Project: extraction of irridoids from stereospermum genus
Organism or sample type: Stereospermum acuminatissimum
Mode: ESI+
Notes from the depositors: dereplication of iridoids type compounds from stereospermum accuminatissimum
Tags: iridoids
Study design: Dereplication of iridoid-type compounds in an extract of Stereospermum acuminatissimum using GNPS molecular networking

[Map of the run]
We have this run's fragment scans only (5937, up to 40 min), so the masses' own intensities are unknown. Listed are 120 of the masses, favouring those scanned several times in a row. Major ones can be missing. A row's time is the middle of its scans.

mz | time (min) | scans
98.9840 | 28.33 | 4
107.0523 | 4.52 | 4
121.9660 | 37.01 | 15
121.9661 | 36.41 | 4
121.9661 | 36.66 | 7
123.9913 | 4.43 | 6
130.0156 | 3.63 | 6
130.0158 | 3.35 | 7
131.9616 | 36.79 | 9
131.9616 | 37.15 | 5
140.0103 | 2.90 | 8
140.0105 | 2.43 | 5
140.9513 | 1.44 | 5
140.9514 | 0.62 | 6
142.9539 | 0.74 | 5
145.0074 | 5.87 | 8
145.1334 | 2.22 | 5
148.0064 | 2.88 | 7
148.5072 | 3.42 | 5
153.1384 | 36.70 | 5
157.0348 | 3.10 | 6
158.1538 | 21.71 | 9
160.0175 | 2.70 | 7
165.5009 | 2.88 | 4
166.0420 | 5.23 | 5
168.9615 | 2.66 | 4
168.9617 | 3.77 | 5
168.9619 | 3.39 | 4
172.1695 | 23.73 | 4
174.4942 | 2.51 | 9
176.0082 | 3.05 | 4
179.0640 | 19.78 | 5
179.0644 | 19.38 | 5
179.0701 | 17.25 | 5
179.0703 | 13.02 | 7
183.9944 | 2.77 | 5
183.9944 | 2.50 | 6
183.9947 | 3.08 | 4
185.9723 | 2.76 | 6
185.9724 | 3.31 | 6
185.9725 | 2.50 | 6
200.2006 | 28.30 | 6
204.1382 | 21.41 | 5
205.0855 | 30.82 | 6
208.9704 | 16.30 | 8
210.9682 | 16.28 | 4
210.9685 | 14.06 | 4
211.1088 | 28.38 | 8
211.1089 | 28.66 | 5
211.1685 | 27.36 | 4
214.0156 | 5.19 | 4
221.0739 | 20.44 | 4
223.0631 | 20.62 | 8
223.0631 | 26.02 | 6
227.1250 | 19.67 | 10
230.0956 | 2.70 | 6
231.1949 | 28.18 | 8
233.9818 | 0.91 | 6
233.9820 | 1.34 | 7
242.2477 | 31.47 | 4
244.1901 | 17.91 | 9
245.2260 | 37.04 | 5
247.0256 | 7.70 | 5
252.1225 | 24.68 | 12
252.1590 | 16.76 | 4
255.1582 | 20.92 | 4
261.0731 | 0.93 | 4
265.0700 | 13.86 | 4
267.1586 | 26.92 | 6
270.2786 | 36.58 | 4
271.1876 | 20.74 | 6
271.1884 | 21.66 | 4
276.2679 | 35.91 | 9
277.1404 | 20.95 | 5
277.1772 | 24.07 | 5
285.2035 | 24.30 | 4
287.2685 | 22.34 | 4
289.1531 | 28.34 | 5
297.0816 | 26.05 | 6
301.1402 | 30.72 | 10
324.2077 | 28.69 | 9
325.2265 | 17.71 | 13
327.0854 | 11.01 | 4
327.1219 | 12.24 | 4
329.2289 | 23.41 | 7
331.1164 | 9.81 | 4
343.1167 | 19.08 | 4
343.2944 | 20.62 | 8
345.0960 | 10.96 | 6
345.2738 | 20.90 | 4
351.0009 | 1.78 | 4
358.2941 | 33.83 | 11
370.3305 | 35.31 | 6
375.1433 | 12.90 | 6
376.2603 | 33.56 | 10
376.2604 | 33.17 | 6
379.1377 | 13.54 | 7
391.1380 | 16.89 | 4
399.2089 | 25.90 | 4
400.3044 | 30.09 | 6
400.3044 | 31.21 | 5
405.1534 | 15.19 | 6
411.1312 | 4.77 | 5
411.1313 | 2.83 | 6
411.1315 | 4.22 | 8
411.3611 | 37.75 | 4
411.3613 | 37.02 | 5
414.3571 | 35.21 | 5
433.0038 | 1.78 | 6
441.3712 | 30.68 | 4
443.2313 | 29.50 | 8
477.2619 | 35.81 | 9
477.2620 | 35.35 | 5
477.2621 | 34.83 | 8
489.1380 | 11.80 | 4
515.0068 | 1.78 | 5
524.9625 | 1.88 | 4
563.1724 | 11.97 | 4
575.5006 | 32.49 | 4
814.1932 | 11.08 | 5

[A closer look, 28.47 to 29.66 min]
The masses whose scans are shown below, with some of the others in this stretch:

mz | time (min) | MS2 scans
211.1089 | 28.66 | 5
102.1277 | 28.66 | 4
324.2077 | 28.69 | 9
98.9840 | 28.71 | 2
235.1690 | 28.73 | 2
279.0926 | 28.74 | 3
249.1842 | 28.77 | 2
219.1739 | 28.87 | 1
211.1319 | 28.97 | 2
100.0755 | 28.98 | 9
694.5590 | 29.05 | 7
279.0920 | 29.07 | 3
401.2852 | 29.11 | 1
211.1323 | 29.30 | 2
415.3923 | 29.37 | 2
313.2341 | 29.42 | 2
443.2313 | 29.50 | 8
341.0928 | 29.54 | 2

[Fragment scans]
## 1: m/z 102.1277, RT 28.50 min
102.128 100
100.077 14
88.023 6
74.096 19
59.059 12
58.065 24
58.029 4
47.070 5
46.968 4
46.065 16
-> Tentatively Triethylamine, CCN(CC)CC (C6H15N, [M+H]+). This spectrum alone may not be enough to confirm it. Confidence 0.56.
Fragment ions: 102.128 precursor; 74.096 C4H12N+ loss of C2H4; 58.065 C3H8N+ loss of C3H8; 46.065 C2H8N+ loss of C4H8
Candidates for C6H15N [M+H]+, with the chance of each: Triethylamine, CCN(CC)CC, p=56%; something else, p=44%

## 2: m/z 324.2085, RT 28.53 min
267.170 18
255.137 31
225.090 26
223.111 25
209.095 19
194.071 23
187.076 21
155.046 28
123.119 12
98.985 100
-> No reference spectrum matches. No formula scored well.

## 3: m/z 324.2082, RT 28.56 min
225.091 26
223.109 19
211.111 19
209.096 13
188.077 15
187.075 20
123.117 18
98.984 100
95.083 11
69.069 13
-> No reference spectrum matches. No formula scored well. By mass alone: 123.117 C9H15+.

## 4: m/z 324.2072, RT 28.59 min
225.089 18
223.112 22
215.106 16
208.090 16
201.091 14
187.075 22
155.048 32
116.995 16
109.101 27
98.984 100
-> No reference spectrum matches. No formula scored well.

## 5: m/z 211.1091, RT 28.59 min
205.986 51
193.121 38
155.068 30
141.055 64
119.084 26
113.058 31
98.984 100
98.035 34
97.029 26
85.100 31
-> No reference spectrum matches. No formula scored well. By mass alone: 141.055 C7H9O3+.

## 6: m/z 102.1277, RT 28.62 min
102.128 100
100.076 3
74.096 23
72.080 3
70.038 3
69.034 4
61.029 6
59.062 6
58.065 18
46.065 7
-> [M+H]+ of C6H15N; a weak lead is Triethylamine, CCN(CC)CC or something close to it. Confidence 0.50. Class: Organonitrogen compounds.
Fragment ions: 102.128 precursor; 74.096 C4H12N+ loss of C2H4; 72.080 C4H10N+ loss of C2H6; 58.065 C3H8N+ loss of C3H8; 46.065 C2H8N+ loss of C4H8
Candidates for C6H15N [M+H]+, with the chance of each: Triethylamine, CCN(CC)CC, p=48%; something else, p=52%

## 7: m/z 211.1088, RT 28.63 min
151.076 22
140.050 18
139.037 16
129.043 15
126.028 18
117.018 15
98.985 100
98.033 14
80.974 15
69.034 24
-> Ion formula C8H20O4P+; adduct and structure open.

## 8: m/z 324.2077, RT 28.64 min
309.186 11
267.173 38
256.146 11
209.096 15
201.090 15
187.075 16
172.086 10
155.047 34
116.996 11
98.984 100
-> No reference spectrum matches. No formula scored well. Precursor loses C5H8 to 256.146.

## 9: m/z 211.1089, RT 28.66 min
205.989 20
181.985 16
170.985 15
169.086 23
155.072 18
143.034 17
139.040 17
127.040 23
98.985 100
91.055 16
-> Ion C8H20O4P+, likely [M+H]+ of C8H19O4P; structure open.

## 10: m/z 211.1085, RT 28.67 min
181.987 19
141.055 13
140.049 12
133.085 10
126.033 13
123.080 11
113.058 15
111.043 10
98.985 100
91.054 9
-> Tentatively Di-n-butyl phosphate, CCCCOP(=O)(O)OCCCC (C8H19O4P, [M+H]+). Confidence 0.56. Class: Organic phosphoric acids and derivatives.
Fragment ions: 123.080 C8H11O+; 98.985 H4O4P+; 91.054 C7H7+
Candidates for C8H19O4P [M+H]+, with the chance of each: Di-n-butyl phosphate, CCCCOP(=O)(O)OCCCC, p=56%; Octyl dihydrogen phosphate, CCCCCCCCOP(=O)(O)O, p=8%; something else, p=36%

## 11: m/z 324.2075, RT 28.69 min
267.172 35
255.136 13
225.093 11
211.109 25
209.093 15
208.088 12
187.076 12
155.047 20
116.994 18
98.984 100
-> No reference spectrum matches. No formula scored well.

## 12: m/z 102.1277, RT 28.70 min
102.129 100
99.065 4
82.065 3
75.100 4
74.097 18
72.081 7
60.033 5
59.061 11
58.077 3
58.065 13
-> Ion C6H16N+, likely [M+H]+ of C6H15N; structure open. Confidence 0.91. Class: Organonitrogen compounds. A better scan would help confirm this.
Fragment ions: 102.129 precursor; 74.097 C4H12N+ loss of C2H4; 72.081 C4H10N+ loss of C2H6; 58.065 C3H8N+ loss of C3H8
Candidates for C6H15N [M+H]+, with the chance of each: hexylamine, CCCCCCN, p=29%; Triethylamine, CCN(CC)CC, p=25%; methanidyl(pentan-2-yl)azanium, [CH2-][NH2+]C(C)CCC, p=5%; something else, p=41%

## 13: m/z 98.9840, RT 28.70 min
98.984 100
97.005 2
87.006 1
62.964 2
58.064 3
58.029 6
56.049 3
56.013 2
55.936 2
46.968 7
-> Ion formula H4O4P+; adduct and structure open. Possibly formed in the source.

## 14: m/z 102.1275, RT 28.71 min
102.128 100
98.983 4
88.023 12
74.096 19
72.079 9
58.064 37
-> Ion C6H16N+, likely [M+H]+ of C6H15N; structure open. Confidence 0.98. Class: Organonitrogen compounds.
Fragment ions: 102.128 precursor; 74.096 C4H12N+ loss of C2H4; 58.064 C3H8N+ loss of C3H8

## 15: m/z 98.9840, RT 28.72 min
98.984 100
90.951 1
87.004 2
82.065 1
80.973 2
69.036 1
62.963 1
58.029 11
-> Best ion formula, uncertain: H4O4P+. Possibly formed in the source.

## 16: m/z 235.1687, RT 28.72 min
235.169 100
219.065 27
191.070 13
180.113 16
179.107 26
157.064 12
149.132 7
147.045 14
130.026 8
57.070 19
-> Best ion formula, uncertain: C15H23O2+.

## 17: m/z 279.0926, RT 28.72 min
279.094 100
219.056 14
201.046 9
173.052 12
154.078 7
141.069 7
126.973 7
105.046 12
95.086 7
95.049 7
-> Ion formula C18H16OP+; adduct and structure open.

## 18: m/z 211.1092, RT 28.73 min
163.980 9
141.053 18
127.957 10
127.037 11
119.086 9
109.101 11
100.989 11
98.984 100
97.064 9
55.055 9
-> Tentatively Di-n-butyl phosphate, CCCCOP(=O)(O)OCCCC (C8H19O4P, [M+H]+). Confidence 0.56. Class: Organic phosphoric acids and derivatives.
Fragment ions: 109.101 C8H13+; 98.984 H4O4P+; 55.055 C4H7+
Candidates for C8H19O4P [M+H]+, with the chance of each: Di-n-butyl phosphate, CCCCOP(=O)(O)OCCCC, p=56%; something else, p=44%

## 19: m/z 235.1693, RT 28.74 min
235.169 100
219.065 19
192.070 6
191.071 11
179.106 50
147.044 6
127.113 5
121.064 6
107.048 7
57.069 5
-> Best ion formula, uncertain: C15H23O2+. A better scan would help confirm this. Confidence 0.83.
Fragment ions: 235.169 precursor; 179.106 C11H15O2+ loss of C4H8; 121.064 C8H9O+; 107.048 C7H7O+
Candidates for C15H22O2 [M+H]+, with the chance of each: 3,5-Ditert-butyl-4-hydroxybenzaldehyde, CC(C)(C)c1cc(C=O)cc(C(C)(C)C)c1O, p=17%; 3,5-Di-tert-butylsalicylaldehyde, CC(C)(C)c1cc(C=O)c(O)c(C(C)(C)C)c1, p=5%; Valerenic acid, CC(=CC1CCC(C)C2CCC(C)=C12)C(=O)O, p=3%; something else, p=75%

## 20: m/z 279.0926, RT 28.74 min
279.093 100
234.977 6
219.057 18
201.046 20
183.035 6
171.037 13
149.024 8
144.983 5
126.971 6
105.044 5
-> Tentatively Triphenylphosphine oxide, O=P(c1ccccc1)(c1ccccc1)c1ccccc1 (C18H15OP, [M+H]+).

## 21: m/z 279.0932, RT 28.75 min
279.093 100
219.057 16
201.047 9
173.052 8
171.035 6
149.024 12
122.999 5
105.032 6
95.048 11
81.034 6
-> Best ion formula, uncertain: C18H16OP+.

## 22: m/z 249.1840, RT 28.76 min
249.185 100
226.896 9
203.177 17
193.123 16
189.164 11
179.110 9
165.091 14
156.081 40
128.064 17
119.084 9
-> Best ion formula, uncertain: C16H25O2+.

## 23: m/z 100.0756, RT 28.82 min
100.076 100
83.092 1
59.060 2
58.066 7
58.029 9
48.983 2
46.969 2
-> Ion formula C5H10NO+; adduct and structure open. Confidence 0.90.
Fragment ions: 100.076 precursor; 58.066 C3H8N+ loss of C2H2O; 58.029 C2H4NO+ loss of C3H6
Candidates for C5H9NO [M+H]+, with the chance of each: 1-propylaziridin-2-one, CCCN1CC1=O, p=10%; 5-methyl-2-methylidene-1,3-oxazolidine, C=C1NCC(C)O1, p=3%; something else, p=87%

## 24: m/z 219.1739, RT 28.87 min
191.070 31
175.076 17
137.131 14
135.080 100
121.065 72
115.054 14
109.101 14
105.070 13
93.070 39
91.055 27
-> Ion formula C15H23O+; adduct and structure open. Confidence 0.94.
Fragment ions: 135.080 C9H11O+ loss of C6H12; 121.065 C8H9O+ loss of C7H14; 115.054 C9H7+; 109.101 C8H13+; 105.070 C8H9+; 93.070 C7H9+; 91.055 C7H7+

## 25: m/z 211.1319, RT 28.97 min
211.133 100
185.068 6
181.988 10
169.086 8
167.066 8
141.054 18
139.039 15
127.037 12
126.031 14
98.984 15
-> Best ion formula, uncertain: C12H19O3+.

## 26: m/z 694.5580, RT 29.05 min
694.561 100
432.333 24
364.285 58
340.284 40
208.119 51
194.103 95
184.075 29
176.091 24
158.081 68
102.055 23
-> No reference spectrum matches. No formula scored well. By mass alone: 158.081 C7H12NO3+, 102.055 C4H8NO2+.

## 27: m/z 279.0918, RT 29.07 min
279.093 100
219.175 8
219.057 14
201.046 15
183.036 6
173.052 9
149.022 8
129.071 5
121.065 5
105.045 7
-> Best structure, with high confidence: Triphenylphosphine oxide, O=P(c1ccccc1)(c1ccccc1)c1ccccc1 (C18H15OP, [M+H]+).

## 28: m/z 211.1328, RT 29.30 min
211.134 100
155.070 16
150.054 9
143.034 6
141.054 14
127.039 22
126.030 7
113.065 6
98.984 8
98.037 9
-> Best ion formula, uncertain: C12H19O3+. A better scan would help confirm this.

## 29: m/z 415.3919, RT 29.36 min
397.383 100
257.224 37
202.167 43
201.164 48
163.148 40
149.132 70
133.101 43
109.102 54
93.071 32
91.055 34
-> Ion formula C29H51O+; adduct and structure open.

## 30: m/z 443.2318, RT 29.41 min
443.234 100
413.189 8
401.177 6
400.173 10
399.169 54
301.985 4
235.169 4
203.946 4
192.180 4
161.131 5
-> Ion formula C28H31N2O3+; adduct and structure open. Confidence 1.00. Class: Benzopyrans.
Fragment ions: 443.234 precursor; 399.169 C25H23N2O3+ loss of C3H8; 235.169 C15H23O2+

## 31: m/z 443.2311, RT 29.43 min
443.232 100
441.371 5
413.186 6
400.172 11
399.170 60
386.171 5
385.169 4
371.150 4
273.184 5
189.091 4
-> Ion formula C28H31N2O3+; adduct and structure open. Confidence 1.00. Class: Benzopyrans.
Fragment ions: 443.232 precursor; 413.186 C26H25N2O3+ loss of C2H6; 399.170 C25H23N2O3+ loss of C3H8; 189.091 C12H13O2+

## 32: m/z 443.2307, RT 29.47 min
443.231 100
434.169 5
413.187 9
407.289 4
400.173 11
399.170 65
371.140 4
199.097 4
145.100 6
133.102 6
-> Ion formula C28H31N2O3+; adduct and structure open. Confidence 0.98. Class: Benzopyrans.
Fragment ions: 443.231 precursor; 413.187 C26H25N2O3+ loss of C2H6; 399.170 C25H23N2O3+ loss of C3H8; 371.140 C23H19N2O3+ loss of C5H12; 145.100 C11H13+; 133.102 C10H13+

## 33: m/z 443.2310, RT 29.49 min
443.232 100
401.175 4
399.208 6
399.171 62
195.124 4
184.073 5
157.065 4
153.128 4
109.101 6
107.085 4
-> Ion formula C28H31N2O3+; adduct and structure open. Confidence 1.00. Class: Benzopyrans.
Fragment ions: 443.232 precursor; 399.208 C26H27N2O2+ loss of C2H4O; 399.171 C25H23N2O3+ loss of C3H8; 157.065 C11H9O+; 109.101 C8H13+; 107.085 C8H11+

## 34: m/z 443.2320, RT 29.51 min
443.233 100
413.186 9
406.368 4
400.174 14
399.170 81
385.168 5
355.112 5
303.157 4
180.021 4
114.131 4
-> Ion formula C28H31N2O3+; adduct and structure open. Confidence 1.00. Class: Benzopyrans.
Fragment ions: 443.233 precursor; 413.186 C26H25N2O3+ loss of C2H6; 399.170 C25H23N2O3+ loss of C3H8

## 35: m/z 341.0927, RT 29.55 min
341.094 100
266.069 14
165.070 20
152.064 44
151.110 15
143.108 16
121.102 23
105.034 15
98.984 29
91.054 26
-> Best ion formula, uncertain: C19H18O4P+.

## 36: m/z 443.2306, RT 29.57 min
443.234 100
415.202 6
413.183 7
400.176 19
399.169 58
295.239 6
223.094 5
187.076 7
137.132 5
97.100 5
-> Best ion formula, uncertain: C28H31N2O3+.

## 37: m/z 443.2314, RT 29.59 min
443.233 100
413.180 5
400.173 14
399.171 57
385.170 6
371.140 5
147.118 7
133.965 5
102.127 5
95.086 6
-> Ion formula C28H31N2O3+; adduct and structure open. Confidence 1.00. Class: Benzopyrans.
Fragment ions: 443.233 precursor; 399.171 C25H23N2O3+ loss of C3H8; 371.140 C23H19N2O3+ loss of C5H12; 102.127 C6H16N+; 95.086 C7H11+

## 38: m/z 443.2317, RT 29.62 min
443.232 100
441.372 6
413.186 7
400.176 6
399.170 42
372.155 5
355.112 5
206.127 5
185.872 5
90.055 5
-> Ion formula C28H31N2O3+; adduct and structure open. Confidence 0.99. Class: Benzopyrans.
Fragment ions: 443.232 precursor; 413.186 C26H25N2O3+ loss of C2H6; 399.170 C25H23N2O3+ loss of C3H8; 90.055 C3H8NO2+

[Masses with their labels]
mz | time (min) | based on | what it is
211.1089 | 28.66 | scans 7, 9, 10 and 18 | tentatively Di-n-butyl phosphate, C8H19O4P [M+H]+, usually a lab contaminant
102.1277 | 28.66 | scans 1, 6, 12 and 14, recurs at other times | tentatively Triethylamine, C6H15N [M+H]+, usually a lab contaminant (perhaps background, or a peak's tail)
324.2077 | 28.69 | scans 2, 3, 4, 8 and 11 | no label
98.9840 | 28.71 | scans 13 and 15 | probably H4O4P+
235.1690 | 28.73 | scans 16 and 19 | tentatively C15H23O2+
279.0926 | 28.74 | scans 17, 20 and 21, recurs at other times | tentatively Triphenylphosphine oxide, C18H15OP [M+H]+, usually a lab contaminant (perhaps background, or a peak's tail)
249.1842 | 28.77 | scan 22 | tentatively C16H25O2+
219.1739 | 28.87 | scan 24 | C15H23O+
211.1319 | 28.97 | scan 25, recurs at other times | tentatively C12H19O3+ (perhaps background, or a peak's tail)
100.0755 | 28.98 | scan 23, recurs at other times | C5H10NO+ (perhaps background, or a peak's tail)
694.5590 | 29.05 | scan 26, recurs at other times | no label (perhaps background, or a peak's tail)
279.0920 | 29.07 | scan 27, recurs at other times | likely Triphenylphosphine oxide, C18H15OP [M+H]+, usually a lab contaminant (perhaps background, or a peak's tail)
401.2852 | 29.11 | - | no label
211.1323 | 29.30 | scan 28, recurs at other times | tentatively C12H19O3+ (perhaps background, or a peak's tail)
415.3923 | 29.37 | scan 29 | probably C29H51O+
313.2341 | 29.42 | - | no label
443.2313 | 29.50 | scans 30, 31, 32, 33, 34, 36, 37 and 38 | C28H31N2O3+
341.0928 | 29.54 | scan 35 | tentatively C19H18O4P+